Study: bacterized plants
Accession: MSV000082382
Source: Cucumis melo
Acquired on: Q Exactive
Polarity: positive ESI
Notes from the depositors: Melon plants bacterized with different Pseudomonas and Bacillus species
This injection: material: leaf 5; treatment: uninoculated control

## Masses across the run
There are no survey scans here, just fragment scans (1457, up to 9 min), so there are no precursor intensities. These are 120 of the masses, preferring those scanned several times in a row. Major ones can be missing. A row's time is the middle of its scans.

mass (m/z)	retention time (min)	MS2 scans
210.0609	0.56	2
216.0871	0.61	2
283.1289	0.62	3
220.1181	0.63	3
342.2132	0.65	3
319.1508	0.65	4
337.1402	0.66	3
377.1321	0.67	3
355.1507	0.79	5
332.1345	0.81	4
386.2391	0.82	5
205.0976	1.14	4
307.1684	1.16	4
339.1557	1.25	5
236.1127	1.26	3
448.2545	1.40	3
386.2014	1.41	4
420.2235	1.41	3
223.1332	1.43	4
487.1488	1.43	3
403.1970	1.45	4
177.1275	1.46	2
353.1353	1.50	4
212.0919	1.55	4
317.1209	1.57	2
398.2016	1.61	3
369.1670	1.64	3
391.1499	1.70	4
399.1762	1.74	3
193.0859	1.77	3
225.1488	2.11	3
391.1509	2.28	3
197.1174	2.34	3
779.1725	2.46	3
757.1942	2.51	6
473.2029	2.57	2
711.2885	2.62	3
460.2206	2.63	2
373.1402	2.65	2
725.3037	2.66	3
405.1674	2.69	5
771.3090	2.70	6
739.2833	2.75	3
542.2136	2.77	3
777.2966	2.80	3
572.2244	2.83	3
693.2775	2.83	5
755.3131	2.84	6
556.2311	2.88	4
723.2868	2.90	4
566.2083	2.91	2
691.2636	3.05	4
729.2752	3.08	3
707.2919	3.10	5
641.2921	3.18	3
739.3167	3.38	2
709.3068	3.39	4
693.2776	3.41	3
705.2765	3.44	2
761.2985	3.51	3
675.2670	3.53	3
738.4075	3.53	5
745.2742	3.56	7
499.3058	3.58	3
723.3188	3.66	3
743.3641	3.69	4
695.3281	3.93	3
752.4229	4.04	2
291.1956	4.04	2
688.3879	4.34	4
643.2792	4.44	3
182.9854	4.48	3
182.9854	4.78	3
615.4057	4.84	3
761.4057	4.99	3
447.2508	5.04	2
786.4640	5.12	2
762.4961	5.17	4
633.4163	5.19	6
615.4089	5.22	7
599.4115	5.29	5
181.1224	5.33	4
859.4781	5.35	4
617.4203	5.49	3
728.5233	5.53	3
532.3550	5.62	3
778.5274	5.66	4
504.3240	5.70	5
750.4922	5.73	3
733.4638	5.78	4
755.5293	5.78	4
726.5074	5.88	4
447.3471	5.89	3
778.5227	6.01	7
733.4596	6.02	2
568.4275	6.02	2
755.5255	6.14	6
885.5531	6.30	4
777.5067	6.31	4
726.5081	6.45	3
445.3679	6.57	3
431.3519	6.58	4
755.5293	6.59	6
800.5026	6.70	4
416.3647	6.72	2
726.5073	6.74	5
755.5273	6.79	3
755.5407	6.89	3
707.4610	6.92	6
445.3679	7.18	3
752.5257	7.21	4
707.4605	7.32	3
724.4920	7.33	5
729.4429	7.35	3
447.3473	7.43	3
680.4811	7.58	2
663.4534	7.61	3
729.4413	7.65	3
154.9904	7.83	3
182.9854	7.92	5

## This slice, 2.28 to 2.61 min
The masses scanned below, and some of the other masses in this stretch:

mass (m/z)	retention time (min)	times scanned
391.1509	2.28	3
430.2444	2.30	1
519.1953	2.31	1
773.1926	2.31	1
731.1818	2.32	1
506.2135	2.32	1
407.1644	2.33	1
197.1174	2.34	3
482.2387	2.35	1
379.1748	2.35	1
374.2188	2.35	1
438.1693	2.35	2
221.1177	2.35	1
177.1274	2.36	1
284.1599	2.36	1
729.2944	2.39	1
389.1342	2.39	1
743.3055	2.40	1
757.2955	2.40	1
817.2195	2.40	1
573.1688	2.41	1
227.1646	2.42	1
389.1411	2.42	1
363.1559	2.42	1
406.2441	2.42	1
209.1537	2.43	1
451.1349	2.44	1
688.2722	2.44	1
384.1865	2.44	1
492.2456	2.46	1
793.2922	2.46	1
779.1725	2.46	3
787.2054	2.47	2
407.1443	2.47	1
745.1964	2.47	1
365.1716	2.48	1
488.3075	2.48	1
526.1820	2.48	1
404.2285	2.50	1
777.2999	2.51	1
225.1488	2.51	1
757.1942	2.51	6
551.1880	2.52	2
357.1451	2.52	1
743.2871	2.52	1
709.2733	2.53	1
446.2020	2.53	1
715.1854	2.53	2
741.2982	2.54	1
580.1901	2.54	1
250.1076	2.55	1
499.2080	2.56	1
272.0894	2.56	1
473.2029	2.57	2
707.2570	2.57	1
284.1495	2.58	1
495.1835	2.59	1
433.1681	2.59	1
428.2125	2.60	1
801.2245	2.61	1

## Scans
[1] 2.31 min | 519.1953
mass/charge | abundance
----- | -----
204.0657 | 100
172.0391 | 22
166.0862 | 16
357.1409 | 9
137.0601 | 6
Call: Low-mass fragments fit 137.0601 C8H9O2+. Ranked ion formulas (unconfirmed): C29H31N2O5S+, score 0.34; C23H32N2NaO10+, score 0.13. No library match.

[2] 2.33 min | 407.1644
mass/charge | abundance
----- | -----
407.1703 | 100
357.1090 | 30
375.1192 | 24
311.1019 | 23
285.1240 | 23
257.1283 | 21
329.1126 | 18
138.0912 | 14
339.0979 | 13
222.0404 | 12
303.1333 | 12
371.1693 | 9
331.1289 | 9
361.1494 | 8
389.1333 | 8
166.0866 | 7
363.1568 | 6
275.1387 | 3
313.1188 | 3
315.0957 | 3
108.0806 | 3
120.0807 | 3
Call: Low-mass fragments fit 166.0866 C9H12NO2+, 138.0912 C8H12NO+, 120.0807 C8H10N+, 108.0806 C7H10N+. Formula: undetermined. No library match.

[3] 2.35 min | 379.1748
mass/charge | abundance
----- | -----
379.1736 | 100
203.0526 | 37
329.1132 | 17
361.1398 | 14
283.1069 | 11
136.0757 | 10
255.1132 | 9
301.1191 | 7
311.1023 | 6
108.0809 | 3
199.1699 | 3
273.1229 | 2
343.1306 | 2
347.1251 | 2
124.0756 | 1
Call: Low-mass fragments fit 136.0757 C8H10NO+, 108.0809 C7H10N+. Formula: undetermined. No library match.

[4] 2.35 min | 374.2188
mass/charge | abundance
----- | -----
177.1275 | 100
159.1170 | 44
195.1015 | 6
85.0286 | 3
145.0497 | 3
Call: Tentative composition C18H32NO7+.
Annotated peaks:
- m/z 159.1170 C12H15+
- m/z 177.1275 C12H17O+ (loss of C6H15NO6)
- m/z 195.1015 C11H15O3+ (loss of C7H17NO4)

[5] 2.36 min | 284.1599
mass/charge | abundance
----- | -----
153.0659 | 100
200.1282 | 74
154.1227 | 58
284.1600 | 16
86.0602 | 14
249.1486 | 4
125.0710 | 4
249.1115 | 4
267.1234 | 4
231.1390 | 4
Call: Ranked ion formulas (unconfirmed): C13H22N3O4+, score 0.69. Top candidate: [M+H]+ of C13H21N3O4. Assuming C13H22N3O4+: fragments: 200.1282 C10H18NO3+, 154.1227 C9H16NO+, 153.0659 C7H9N2O2+, 125.0710 C6H9N2O+, 86.0602 C4H8NO+. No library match.

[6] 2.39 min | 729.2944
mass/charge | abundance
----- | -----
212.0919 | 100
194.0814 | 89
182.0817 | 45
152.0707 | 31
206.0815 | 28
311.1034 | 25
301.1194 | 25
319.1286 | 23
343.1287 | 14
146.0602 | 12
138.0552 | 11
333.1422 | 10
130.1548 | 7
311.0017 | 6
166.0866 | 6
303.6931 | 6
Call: Low-mass fragments fit 166.0866 C9H12NO2+, 152.0707 C8H10NO2+, 138.0552 C7H8NO2+. Formula: undetermined. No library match.

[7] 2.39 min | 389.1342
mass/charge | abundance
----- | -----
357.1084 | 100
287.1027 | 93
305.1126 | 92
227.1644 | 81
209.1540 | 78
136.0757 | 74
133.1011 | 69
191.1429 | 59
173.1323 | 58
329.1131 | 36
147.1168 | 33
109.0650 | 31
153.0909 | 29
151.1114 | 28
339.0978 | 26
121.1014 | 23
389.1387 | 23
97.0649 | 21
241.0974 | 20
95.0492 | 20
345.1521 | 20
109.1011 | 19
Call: Likely formula C19H20N2O7 ([M+H]+, ion C19H21N2O7+). A better scan would help confirm this.
Annotated peaks:
- m/z 95.0492 C6H7O+
- m/z 97.0649 C6H9O+
- m/z 109.0650 C7H9O+
- m/z 109.1011 C8H13+
- m/z 121.1014 C9H13+
- m/z 133.1011 C10H13+
- m/z 136.0757 C8H10NO+
- m/z 147.1168 C11H15+
- m/z 151.1114 C10H15O+
- m/z 153.0909 C9H13O2+
- m/z 173.1323 C13H17+
- m/z 241.0974 C14H13N2O2+ (loss of C5H8O5)
- m/z 287.1027 C15H15N2O4+ (loss of C4H6O3)
- m/z 305.1126 C15H17N2O5+ (loss of C4H4O2)
- m/z 329.1131 C17H17N2O5+ (loss of C2H4O2)
- m/z 339.0978 C18H15N2O5+
- m/z 357.1084 C18H17N2O6+ (loss of CH4O)
- m/z 389.1387 C19H21N2O7+ (precursor)

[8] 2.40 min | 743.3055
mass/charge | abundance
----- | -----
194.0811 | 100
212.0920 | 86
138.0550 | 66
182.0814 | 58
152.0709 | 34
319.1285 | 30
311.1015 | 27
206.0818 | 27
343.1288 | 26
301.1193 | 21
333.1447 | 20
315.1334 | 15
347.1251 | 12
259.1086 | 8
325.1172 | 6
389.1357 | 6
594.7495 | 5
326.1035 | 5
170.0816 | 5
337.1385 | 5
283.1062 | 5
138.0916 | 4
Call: Low-mass fragments fit 152.0709 C8H10NO2+, 138.0550 C7H8NO2+. Formula: undetermined. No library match.

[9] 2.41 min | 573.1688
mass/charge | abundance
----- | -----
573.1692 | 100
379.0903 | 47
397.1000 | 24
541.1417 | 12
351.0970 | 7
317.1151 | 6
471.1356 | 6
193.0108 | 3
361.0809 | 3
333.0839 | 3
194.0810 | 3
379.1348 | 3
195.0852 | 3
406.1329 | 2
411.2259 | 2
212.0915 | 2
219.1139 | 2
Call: Likely formula C25H30N2O12 ([M+Na]+, ion C25H30N2NaO12+). This ion alone may not settle the call.
Annotated peaks:
- m/z 193.0108 C7H6NaO5+
- m/z 194.0810 C10H12NO3+
- m/z 317.1151 C19H18NaO3+
- m/z 333.0839 C17H14N2NaO4+
- m/z 351.0970 C19H15N2O5+
- m/z 361.0809 C18H14N2NaO5+
- m/z 379.0903 C18H16N2NaO6+ (loss of C7H14O6)
- m/z 379.1348 C14H23N2O10+ (loss of C11H7NaO2)
- m/z 397.1000 C18H18N2NaO7+ (loss of C7H12O5)
- m/z 541.1417 C24H26N2NaO11+ (loss of CH4O)
- m/z 573.1692 C25H30N2NaO12+ (precursor)

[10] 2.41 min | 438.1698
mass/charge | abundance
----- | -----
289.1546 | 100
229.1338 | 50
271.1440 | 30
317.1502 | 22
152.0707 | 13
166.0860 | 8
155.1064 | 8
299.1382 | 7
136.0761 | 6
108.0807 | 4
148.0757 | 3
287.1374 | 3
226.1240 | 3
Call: Ranked ion formulas (unconfirmed): C20H28N3O6S+, score 0.72. Top candidate: [M+H]+ of C20H27N3O6S. Assuming C20H28N3O6S+: fragment formulas: 317.1502 C17H21N2O4+, 299.1382 C17H19N2O3+, 289.1546 C16H21N2O3+, 271.1440 C16H19N2O2+, 229.1338 C14H17N2O+, 166.0860 C9H12NO2+, 155.1064 C9H15O2+, 152.0707 C8H10NO2+, 136.0761 C8H10NO+. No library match.

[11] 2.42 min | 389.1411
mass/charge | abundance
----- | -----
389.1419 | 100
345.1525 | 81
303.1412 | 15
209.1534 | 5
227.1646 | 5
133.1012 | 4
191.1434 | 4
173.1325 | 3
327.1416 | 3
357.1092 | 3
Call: Tentative composition C15H26NaO10+.
Annotated peaks:
- m/z 133.1012 C10H13+
- m/z 173.1325 C13H17+
- m/z 191.1434 C13H19O+
- m/z 209.1534 C13H21O2+ (loss of C2H5NaO8)
- m/z 227.1646 C13H23O3+ (loss of C2H3NaO7)
- m/z 303.1412 C12H24NaO7+ (loss of C3H2O3)
- m/z 345.1525 C14H26NaO8+ (loss of CO2)
- m/z 389.1419 C15H26NaO10+ (precursor)

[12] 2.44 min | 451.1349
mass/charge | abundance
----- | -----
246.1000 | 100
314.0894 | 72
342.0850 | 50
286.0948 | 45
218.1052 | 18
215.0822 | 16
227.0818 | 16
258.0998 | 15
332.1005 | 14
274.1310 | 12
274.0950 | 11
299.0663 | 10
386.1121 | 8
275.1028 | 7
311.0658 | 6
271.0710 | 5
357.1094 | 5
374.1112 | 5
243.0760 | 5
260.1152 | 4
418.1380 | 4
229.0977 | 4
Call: Ranked ion formulas (unconfirmed): C20H23N2O10+, score 0.65. Top candidate: [M+H]+ of C20H22N2O10. Assuming C20H23N2O10+: fragment formulas: 357.1094 C18H17N2O6+, 299.0663 C15H11N2O5+, 275.1028 C14H15N2O4+, 271.0710 C14H11N2O4+, 243.0760 C13H11N2O3+, 227.0818 C13H11N2O2+, 215.0822 C12H11N2O2+. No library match.

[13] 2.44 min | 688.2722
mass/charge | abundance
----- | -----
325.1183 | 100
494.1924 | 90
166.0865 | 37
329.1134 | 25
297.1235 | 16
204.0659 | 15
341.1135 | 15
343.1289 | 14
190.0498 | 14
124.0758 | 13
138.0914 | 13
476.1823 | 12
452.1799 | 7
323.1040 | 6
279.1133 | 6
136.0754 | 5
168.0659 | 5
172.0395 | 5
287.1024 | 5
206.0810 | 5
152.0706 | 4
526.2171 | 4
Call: Likely formula C33H41N3O13 ([M+H]+, ion C33H42N3O13+).
Annotated peaks:
- m/z 124.0758 C7H10NO+
- m/z 136.0754 C8H10NO+
- m/z 138.0914 C8H12NO+
- m/z 152.0706 C8H10NO2+
- m/z 166.0865 C9H12NO2+
- m/z 168.0659 C8H10NO3+
- m/z 172.0395 C10H6NO2+
- m/z 190.0498 C10H8NO3+
- m/z 204.0659 C11H10NO3+
- m/z 206.0810 C11H12NO3+
- m/z 279.1133 C17H15N2O2+
- m/z 287.1024 C15H15N2O4+
- m/z 297.1235 C17H17N2O3+
- m/z 323.1040 C18H15N2O4+
- m/z 325.1183 C18H17N2O4+
- m/z 329.1134 C17H17N2O5+
- m/z 341.1135 C18H17N2O5+
- m/z 343.1289 C18H19N2O5+
- m/z 476.1823 C26H26N3O6+
- m/z 494.1924 C26H28N3O7+ (loss of C7H14O6)
- m/z 526.2171 C27H32N3O8+ (loss of C6H10O5)

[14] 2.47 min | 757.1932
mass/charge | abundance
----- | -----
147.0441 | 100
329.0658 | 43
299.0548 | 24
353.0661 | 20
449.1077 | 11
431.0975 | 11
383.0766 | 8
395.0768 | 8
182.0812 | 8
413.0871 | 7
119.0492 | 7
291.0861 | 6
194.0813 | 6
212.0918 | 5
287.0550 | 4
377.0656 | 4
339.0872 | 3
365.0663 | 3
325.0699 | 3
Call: Ranked ion formulas (unconfirmed): C31H37N2O20+, score 0.64. Assuming C31H37N2O20+: assigned product ions: 449.1077 C21H21O11+, 431.0975 C21H19O10+, 353.0661 C19H13O7+, 329.0658 C17H13O7+, 299.0548 C16H11O6+, 291.0861 C15H15O6+, 212.0918 C10H14NO4+, 194.0813 C10H12NO3+, 182.0812 C9H12NO3+, 147.0441 C9H7O2+, 119.0492 C8H7O+. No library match.

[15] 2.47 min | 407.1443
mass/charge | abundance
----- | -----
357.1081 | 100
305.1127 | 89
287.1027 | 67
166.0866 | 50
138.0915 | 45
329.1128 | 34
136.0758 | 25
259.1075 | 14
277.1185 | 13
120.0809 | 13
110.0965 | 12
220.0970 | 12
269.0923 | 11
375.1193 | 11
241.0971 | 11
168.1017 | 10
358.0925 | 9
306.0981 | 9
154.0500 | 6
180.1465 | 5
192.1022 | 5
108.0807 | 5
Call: Ranked ion formulas (unconfirmed): C19H23N2O8+, score 0.54. Top candidate: [M+H]+ of C19H22N2O8. Assuming C19H23N2O8+: fragments: 375.1193 C18H19N2O7+, 358.0925 C18H16NO7+, 357.1081 C18H17N2O6+, 329.1128 C17H17N2O5+, 306.0981 C15H16NO6+, 305.1127 C15H17N2O5+, 287.1027 C15H15N2O4+, 277.1185 C14H17N2O4+, 269.0923 C15H13N2O3+, 259.1075 C14H15N2O3+, 241.0971 C14H13N2O2+, 220.0970 C12H14NO3+, 192.1022 C11H14NO2+, 168.1017 C9H14NO2+, 166.0866 C9H12NO2+, 154.0500 C7H8NO3+, 138.0915 C8H12NO+, 136.0758 C8H10NO+, 120.0809 C8H10N+, 110.0965 C7H12N+, 108.0807 C7H10N+. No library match.

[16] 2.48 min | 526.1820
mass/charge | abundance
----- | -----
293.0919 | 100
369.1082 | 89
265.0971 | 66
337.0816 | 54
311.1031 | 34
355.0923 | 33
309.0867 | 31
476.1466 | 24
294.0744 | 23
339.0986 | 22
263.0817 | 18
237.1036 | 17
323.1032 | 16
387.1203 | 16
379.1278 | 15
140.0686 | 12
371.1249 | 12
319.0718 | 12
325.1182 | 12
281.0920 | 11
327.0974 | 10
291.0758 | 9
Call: Neutral losses: C8H13NO5 to 323.1032. Ranked ion formulas (unconfirmed): C26H28N3O9+, score 0.28. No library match.

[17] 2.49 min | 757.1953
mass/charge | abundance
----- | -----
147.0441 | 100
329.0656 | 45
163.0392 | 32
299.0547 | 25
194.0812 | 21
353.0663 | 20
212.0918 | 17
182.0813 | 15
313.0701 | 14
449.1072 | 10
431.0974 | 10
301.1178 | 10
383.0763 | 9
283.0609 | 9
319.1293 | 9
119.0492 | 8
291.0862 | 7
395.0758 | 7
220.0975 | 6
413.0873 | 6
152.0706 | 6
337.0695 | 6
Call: Tentative composition C36H37O18+. A better scan would help confirm this.
Annotated peaks:
- m/z 119.0492 C8H7O+
- m/z 147.0441 C9H7O2+
- m/z 163.0392 C9H7O3+
- m/z 283.0609 C16H11O5+
- m/z 291.0862 C15H15O6+
- m/z 299.0547 C16H11O6+
- m/z 313.0701 C17H13O6+
- m/z 329.0656 C17H13O7+
- m/z 337.0695 C19H13O6+
- m/z 353.0663 C19H13O7+
- m/z 383.0763 C20H15O8+
- m/z 395.0758 C21H15O8+
- m/z 413.0873 C21H17O9+
- m/z 431.0974 C21H19O10+
- m/z 449.1072 C21H21O11+

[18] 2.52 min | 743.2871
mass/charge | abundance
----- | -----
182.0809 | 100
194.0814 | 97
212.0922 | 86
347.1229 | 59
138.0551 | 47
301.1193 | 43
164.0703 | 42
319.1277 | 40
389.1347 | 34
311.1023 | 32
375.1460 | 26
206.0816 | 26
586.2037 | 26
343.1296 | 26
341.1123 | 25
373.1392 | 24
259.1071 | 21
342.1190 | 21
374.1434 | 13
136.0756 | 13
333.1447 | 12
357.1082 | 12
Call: Low-mass fragments fit 138.0551 C7H8NO2+, 136.0756 C8H10NO+. Ranked ion formulas (unconfirmed): C33H47N2O17+, score 0.24. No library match.

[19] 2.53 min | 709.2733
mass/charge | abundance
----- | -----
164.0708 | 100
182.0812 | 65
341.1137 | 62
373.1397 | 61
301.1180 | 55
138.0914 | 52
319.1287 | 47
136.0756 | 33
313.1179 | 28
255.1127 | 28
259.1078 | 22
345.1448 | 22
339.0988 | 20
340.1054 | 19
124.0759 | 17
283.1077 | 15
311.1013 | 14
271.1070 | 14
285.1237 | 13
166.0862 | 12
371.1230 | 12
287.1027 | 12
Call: Tentative composition C35H41N4O12+.
Annotated peaks:
- m/z 124.0759 C7H10NO+
- m/z 136.0756 C8H10NO+
- m/z 138.0914 C8H12NO+
- m/z 164.0708 C9H10NO2+
- m/z 166.0862 C9H12NO2+
- m/z 182.0812 C9H12NO3+
- m/z 255.1127 C15H15N2O2+
- m/z 259.1078 C14H15N2O3+
- m/z 271.1070 C15H15N2O3+
- m/z 283.1077 C16H15N2O3+
- m/z 285.1237 C16H17N2O3+
- m/z 287.1027 C15H15N2O4+
- m/z 301.1180 C16H17N2O4+
- m/z 311.1013 C14H17NO7+•
- m/z 313.1179 C17H17N2O4+
- m/z 319.1287 C16H19N2O5+
- m/z 340.1054 C18H16N2O5+•
- m/z 341.1137 C18H17N2O5+
- m/z 345.1448 C18H21N2O5+
- m/z 371.1230 C19H19N2O6+
- m/z 373.1397 C19H21N2O6+

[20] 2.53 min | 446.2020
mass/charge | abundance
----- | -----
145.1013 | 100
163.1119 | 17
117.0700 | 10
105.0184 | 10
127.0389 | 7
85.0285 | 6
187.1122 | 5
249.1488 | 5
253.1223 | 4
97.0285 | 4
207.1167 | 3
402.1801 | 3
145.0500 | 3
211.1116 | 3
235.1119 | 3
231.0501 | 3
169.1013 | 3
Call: Tentative composition C20H32NO10+.
Annotated peaks:
- m/z 85.0285 C4H5O2+
- m/z 97.0285 C5H5O2+
- m/z 105.0184 C3H5O4+
- m/z 117.0700 C9H9+
- m/z 127.0389 C6H7O3+
- m/z 145.1013 C11H13+
- m/z 163.1119 C11H15O+
- m/z 187.1122 C13H15O+
- m/z 249.1488 C15H21O3+ (loss of C5H11NO7)
- m/z 253.1223 C17H17O2+

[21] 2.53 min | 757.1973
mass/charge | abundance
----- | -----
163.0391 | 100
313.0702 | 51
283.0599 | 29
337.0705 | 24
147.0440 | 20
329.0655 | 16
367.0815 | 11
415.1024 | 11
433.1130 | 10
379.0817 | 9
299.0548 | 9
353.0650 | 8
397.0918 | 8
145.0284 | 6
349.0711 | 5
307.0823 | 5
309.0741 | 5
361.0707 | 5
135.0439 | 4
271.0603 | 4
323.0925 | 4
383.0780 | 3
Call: Likely formula C36H36O18 ([M+H]+, ion C36H37O18+). Class: Flavonoids. A better scan would help confirm this.
Annotated peaks:
- m/z 145.0284 C9H5O2+
- m/z 147.0440 C9H7O2+
- m/z 163.0391 C9H7O3+
- m/z 283.0599 C16H11O5+
- m/z 299.0548 C16H11O6+
- m/z 307.0823 C15H15O7+
- m/z 313.0702 C17H13O6+
- m/z 329.0655 C17H13O7+
- m/z 337.0705 C19H13O6+
- m/z 349.0711 C20H13O6+
- m/z 353.0650 C19H13O7+
- m/z 361.0707 C21H13O6+
- m/z 367.0815 C20H15O7+
- m/z 379.0817 C21H15O7+
- m/z 397.0918 C21H17O8+
- m/z 415.1024 C21H19O9+
- m/z 433.1130 C21H21O10+

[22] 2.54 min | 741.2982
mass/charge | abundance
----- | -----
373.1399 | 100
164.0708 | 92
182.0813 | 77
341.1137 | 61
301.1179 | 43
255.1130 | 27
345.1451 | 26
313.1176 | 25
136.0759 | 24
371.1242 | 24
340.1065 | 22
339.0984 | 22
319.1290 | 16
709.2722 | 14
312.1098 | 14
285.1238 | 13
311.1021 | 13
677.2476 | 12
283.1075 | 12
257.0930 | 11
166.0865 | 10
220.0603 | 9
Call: Neutral losses: CH4O to 709.2722. Low-mass fragments fit 136.0759 C8H10NO+. Formula: undetermined. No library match.

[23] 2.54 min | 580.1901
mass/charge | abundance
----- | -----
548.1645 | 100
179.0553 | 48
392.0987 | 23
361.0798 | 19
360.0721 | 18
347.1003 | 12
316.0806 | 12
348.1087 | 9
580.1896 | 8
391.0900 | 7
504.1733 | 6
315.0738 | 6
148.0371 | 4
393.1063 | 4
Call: Neutral losses: CH4O to 548.1645. Ranked ion formulas (unconfirmed): C27H31N3NaO10+, score 0.10. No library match.

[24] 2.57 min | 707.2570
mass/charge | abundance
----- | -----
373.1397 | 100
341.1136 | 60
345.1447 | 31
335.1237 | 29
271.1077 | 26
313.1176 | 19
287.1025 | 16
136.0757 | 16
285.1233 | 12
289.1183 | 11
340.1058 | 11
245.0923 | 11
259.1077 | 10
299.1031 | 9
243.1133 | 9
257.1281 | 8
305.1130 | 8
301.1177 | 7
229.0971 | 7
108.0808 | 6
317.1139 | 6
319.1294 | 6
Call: Tentative composition C35H39N4O12+.
Annotated peaks:
- m/z 108.0808 C7H10N+
- m/z 136.0757 C8H10NO+
- m/z 229.0971 C13H13N2O2+
- m/z 243.1133 C14H15N2O2+
- m/z 245.0923 C13H13N2O3+
- m/z 257.1281 C15H17N2O2+
- m/z 259.1077 C14H15N2O3+
- m/z 271.1077 C15H15N2O3+
- m/z 285.1233 C16H17N2O3+
- m/z 287.1025 C15H15N2O4+
- m/z 289.1183 C15H17N2O4+
- m/z 299.1031 C16H15N2O4+
- m/z 301.1177 C16H17N2O4+
- m/z 305.1130 C15H17N2O5+
- m/z 313.1176 C17H17N2O4+
- m/z 317.1139 C16H17N2O5+
- m/z 319.1294 C16H19N2O5+
- m/z 335.1237 C16H19N2O6+
- m/z 340.1058 C18H16N2O5+•
- m/z 341.1136 C18H17N2O5+
- m/z 345.1447 C18H21N2O5+
- m/z 373.1397 C19H21N2O6+

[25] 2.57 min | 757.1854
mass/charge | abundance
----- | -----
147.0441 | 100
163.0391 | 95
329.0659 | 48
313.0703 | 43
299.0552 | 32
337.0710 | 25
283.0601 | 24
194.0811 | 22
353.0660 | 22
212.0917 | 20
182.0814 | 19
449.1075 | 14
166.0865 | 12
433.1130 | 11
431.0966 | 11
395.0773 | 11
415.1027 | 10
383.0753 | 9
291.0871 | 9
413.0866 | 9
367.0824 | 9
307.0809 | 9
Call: Formula: undetermined. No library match.

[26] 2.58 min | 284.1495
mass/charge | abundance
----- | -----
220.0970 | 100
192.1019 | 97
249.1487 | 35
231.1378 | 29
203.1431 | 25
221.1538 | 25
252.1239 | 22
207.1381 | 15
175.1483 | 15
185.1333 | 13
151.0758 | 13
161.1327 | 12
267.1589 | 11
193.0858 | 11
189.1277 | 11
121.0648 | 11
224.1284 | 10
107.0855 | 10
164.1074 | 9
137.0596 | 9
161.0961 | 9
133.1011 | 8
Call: Likely formula C14H21NO5 ([M+H]+, ion C14H22NO5+).
Annotated peaks:
- m/z 107.0855 C8H11+ (loss of C6H11NO5)
- m/z 121.0648 C8H9O+ (loss of C6H13NO4)
- m/z 133.1011 C10H13+ (loss of C4H9NO5)
- m/z 137.0596 C8H9O2+ (loss of C6H13NO3)
- m/z 151.0758 C9H11O2+ (loss of C5H11NO3)
- m/z 161.0961 C11H13O+ (loss of C3H9NO4)
- m/z 161.1327 C12H17+ (loss of C2H5NO5)
- m/z 164.1074 C10H14NO+ (loss of C4H8O4)
- m/z 175.1483 C13H19+ (loss of CH3NO5)
- m/z 189.1277 C13H17O+ (loss of CH5NO4)
- m/z 192.1019 C11H14NO2+ (loss of C3H8O3)
- m/z 193.0858 C11H13O3+ (loss of C3H9NO2)
- m/z 207.1381 C13H19O2+ (loss of CH3NO3)
- m/z 220.0970 C12H14NO3+
- m/z 224.1284 C12H18NO3+ (loss of C2H4O2)
- m/z 252.1239 C13H18NO4+ (loss of CH4O)

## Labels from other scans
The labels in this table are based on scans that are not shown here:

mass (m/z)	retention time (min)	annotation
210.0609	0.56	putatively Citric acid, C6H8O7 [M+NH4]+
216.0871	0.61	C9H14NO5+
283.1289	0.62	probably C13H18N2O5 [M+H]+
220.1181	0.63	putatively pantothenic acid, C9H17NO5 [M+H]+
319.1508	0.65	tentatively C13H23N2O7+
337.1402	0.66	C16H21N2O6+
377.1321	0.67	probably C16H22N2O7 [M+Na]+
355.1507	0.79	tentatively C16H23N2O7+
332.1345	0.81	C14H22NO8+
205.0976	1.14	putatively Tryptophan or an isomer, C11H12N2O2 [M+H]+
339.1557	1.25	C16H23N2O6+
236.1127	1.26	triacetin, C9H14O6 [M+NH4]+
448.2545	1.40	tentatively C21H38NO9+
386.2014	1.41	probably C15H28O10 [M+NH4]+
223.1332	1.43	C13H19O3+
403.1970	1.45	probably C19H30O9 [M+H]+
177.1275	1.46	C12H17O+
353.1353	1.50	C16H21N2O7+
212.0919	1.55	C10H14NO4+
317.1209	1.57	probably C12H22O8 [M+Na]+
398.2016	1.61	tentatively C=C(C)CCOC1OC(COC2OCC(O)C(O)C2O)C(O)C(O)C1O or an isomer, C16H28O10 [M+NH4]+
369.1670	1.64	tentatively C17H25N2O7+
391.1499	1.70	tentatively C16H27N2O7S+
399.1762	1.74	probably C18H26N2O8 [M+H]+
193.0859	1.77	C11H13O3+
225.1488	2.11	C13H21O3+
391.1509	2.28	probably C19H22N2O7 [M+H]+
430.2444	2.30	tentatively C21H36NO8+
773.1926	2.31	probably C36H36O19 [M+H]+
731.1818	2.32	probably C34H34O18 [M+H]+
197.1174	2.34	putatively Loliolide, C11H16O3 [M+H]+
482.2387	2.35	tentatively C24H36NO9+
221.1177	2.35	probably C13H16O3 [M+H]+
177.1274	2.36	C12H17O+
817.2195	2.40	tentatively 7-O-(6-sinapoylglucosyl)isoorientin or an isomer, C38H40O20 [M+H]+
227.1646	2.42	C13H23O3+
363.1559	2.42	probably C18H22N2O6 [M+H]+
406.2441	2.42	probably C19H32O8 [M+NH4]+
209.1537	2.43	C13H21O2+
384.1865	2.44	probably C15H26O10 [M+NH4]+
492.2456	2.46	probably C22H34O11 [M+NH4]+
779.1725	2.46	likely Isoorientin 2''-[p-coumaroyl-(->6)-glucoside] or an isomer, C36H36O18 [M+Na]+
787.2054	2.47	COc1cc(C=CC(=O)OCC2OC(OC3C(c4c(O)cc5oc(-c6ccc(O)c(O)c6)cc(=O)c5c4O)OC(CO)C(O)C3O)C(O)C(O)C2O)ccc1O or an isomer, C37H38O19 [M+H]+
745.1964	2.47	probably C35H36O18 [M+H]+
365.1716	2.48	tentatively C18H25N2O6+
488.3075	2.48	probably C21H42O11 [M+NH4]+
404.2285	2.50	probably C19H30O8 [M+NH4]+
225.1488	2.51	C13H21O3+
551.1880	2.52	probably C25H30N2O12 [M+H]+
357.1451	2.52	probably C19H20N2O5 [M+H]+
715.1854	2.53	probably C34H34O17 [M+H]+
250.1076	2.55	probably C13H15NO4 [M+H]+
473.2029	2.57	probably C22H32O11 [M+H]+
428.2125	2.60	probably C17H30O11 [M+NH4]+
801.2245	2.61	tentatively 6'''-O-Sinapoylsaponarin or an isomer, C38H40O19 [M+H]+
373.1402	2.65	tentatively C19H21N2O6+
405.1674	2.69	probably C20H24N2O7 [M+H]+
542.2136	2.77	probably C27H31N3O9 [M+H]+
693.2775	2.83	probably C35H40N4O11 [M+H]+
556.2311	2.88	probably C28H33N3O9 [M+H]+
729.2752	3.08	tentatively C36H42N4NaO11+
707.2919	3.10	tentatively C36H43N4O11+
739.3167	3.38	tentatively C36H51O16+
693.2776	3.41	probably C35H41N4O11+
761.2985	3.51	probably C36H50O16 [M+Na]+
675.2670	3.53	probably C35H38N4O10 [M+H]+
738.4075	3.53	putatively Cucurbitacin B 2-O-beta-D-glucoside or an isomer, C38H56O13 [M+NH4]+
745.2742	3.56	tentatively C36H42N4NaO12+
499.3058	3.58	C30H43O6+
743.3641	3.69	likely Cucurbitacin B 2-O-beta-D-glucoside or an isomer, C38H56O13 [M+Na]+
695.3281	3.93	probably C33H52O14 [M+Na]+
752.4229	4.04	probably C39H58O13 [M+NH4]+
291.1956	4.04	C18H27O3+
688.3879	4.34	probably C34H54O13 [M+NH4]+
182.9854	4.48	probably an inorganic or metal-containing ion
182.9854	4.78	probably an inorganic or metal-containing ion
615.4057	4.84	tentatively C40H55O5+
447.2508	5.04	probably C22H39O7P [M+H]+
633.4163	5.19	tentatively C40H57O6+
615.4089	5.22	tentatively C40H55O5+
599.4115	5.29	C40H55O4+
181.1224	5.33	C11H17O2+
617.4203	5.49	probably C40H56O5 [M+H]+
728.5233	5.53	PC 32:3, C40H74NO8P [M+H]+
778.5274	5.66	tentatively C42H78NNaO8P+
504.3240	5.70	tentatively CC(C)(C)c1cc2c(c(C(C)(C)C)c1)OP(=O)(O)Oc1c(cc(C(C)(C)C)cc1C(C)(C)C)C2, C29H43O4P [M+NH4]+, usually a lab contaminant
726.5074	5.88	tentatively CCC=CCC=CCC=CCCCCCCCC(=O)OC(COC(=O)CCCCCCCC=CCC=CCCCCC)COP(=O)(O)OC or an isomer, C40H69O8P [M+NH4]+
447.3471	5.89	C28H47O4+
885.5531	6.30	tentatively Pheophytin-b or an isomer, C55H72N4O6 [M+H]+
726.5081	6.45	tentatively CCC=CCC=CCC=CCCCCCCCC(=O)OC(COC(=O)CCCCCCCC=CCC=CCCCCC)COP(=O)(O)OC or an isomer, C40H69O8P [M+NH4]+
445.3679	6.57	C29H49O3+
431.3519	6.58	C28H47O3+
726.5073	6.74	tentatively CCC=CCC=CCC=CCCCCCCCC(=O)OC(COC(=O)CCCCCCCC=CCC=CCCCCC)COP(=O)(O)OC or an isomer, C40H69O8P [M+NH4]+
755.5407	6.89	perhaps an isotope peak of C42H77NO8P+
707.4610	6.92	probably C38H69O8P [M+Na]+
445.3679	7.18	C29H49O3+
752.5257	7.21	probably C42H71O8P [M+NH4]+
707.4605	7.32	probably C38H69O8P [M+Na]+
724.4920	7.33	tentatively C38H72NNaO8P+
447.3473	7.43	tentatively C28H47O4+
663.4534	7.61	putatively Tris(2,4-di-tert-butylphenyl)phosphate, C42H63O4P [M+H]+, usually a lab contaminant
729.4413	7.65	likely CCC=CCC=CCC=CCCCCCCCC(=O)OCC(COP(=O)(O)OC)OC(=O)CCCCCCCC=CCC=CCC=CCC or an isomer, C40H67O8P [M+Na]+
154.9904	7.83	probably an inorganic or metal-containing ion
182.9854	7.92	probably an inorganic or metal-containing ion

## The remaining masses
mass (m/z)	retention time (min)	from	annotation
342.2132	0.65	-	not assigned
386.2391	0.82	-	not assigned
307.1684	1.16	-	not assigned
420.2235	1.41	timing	probably [M+NH4]+ of the molecule that gives 403.1970 (C19H30O9)
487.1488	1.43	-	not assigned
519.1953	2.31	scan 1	not assigned
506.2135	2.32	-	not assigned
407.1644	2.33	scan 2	not assigned
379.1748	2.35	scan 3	not assigned
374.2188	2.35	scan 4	tentatively C18H32NO7+
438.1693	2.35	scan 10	not assigned
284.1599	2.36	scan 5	not assigned
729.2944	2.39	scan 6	not assigned
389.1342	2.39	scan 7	probably C19H20N2O7 [M+H]+
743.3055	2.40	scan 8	not assigned
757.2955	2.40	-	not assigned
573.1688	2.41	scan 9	probably C25H30N2O12 [M+Na]+
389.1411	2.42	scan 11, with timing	probably [M+Na]+ of the molecule that gives 384.1865 (C15H26O10)
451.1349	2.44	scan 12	not assigned
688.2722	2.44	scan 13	probably C33H41N3O13 [M+H]+
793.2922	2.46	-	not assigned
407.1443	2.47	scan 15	not assigned
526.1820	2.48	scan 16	not assigned
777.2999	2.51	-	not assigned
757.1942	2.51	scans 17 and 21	probably C36H36O18 [M+H]+
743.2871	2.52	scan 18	not assigned
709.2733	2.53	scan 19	tentatively C35H41N4O12+
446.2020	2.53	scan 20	tentatively C20H32NO10+
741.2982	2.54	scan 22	not assigned
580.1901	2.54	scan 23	not assigned
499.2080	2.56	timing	probably [2M+H]+ of the molecule that gives 250.1076 (C13H15NO4)
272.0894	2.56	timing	probably [M+Na]+ of the molecule that gives 250.1076 (C13H15NO4)
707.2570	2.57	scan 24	tentatively C35H39N4O12+
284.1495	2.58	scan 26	probably C14H21NO5 [M+H]+
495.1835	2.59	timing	probably [M+Na]+ of the molecule that gives 473.2029 (C22H32O11)
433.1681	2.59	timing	probably [M+Na]+ of the molecule that gives 428.2125 (C17H30O11)
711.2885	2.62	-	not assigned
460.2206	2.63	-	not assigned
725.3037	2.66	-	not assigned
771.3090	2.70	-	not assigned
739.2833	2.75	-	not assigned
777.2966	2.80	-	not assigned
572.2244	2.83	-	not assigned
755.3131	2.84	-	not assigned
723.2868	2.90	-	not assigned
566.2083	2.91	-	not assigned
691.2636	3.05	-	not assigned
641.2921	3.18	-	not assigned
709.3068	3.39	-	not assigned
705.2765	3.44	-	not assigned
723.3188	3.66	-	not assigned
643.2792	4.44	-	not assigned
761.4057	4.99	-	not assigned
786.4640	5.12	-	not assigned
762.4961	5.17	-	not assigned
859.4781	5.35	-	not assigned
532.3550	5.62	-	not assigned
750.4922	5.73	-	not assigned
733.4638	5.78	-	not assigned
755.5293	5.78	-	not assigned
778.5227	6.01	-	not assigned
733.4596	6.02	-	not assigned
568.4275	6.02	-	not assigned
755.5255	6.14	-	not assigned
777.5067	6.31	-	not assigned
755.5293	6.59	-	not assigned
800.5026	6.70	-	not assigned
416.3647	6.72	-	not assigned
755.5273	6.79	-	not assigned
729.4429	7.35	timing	probably [M+2Na-H]+ of the molecule that gives 707.4605 (C38H69O8P)
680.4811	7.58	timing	probably [M+NH4]+ of the molecule that gives 663.4534 (putatively Tris(2,4-di-tert-butylphenyl)phosphate), usually a lab contaminant

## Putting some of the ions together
- At 1.45 min, 2 masses probably come from one molecule, C19H30O9: 403.1970 [M+H]+ and 420.2235 [M+NH4]+.
- At 2.44 min, 2 masses probably come from one molecule, C15H26O10: 384.1865 [M+NH4]+ and 389.1411 [M+Na]+.
- At 2.55 min, 3 masses probably come from one molecule, C13H15NO4: 250.1076 [M+H]+, 272.0894 [M+Na]+ and 499.2080 [2M+H]+.
- At 2.57 min, 2 masses probably come from one molecule, C22H32O11: 473.2029 [M+H]+ and 495.1835 [M+Na]+.
- At 2.60 min, 2 masses probably come from one molecule, C17H30O11: 428.2125 [M+NH4]+ and 433.1681 [M+Na]+.
- At 7.32 min, 2 masses probably come from one molecule, C38H69O8P: 707.4605 [M+Na]+ and 729.4429 [M+2Na-H]+.
- At 7.61 min, 2 masses probably come from one molecule, putatively Tris(2,4-di-tert-butylphenyl)phosphate (C42H63O4P), usually a lab contaminant: 663.4534 [M+H]+ and 680.4811 [M+NH4]+.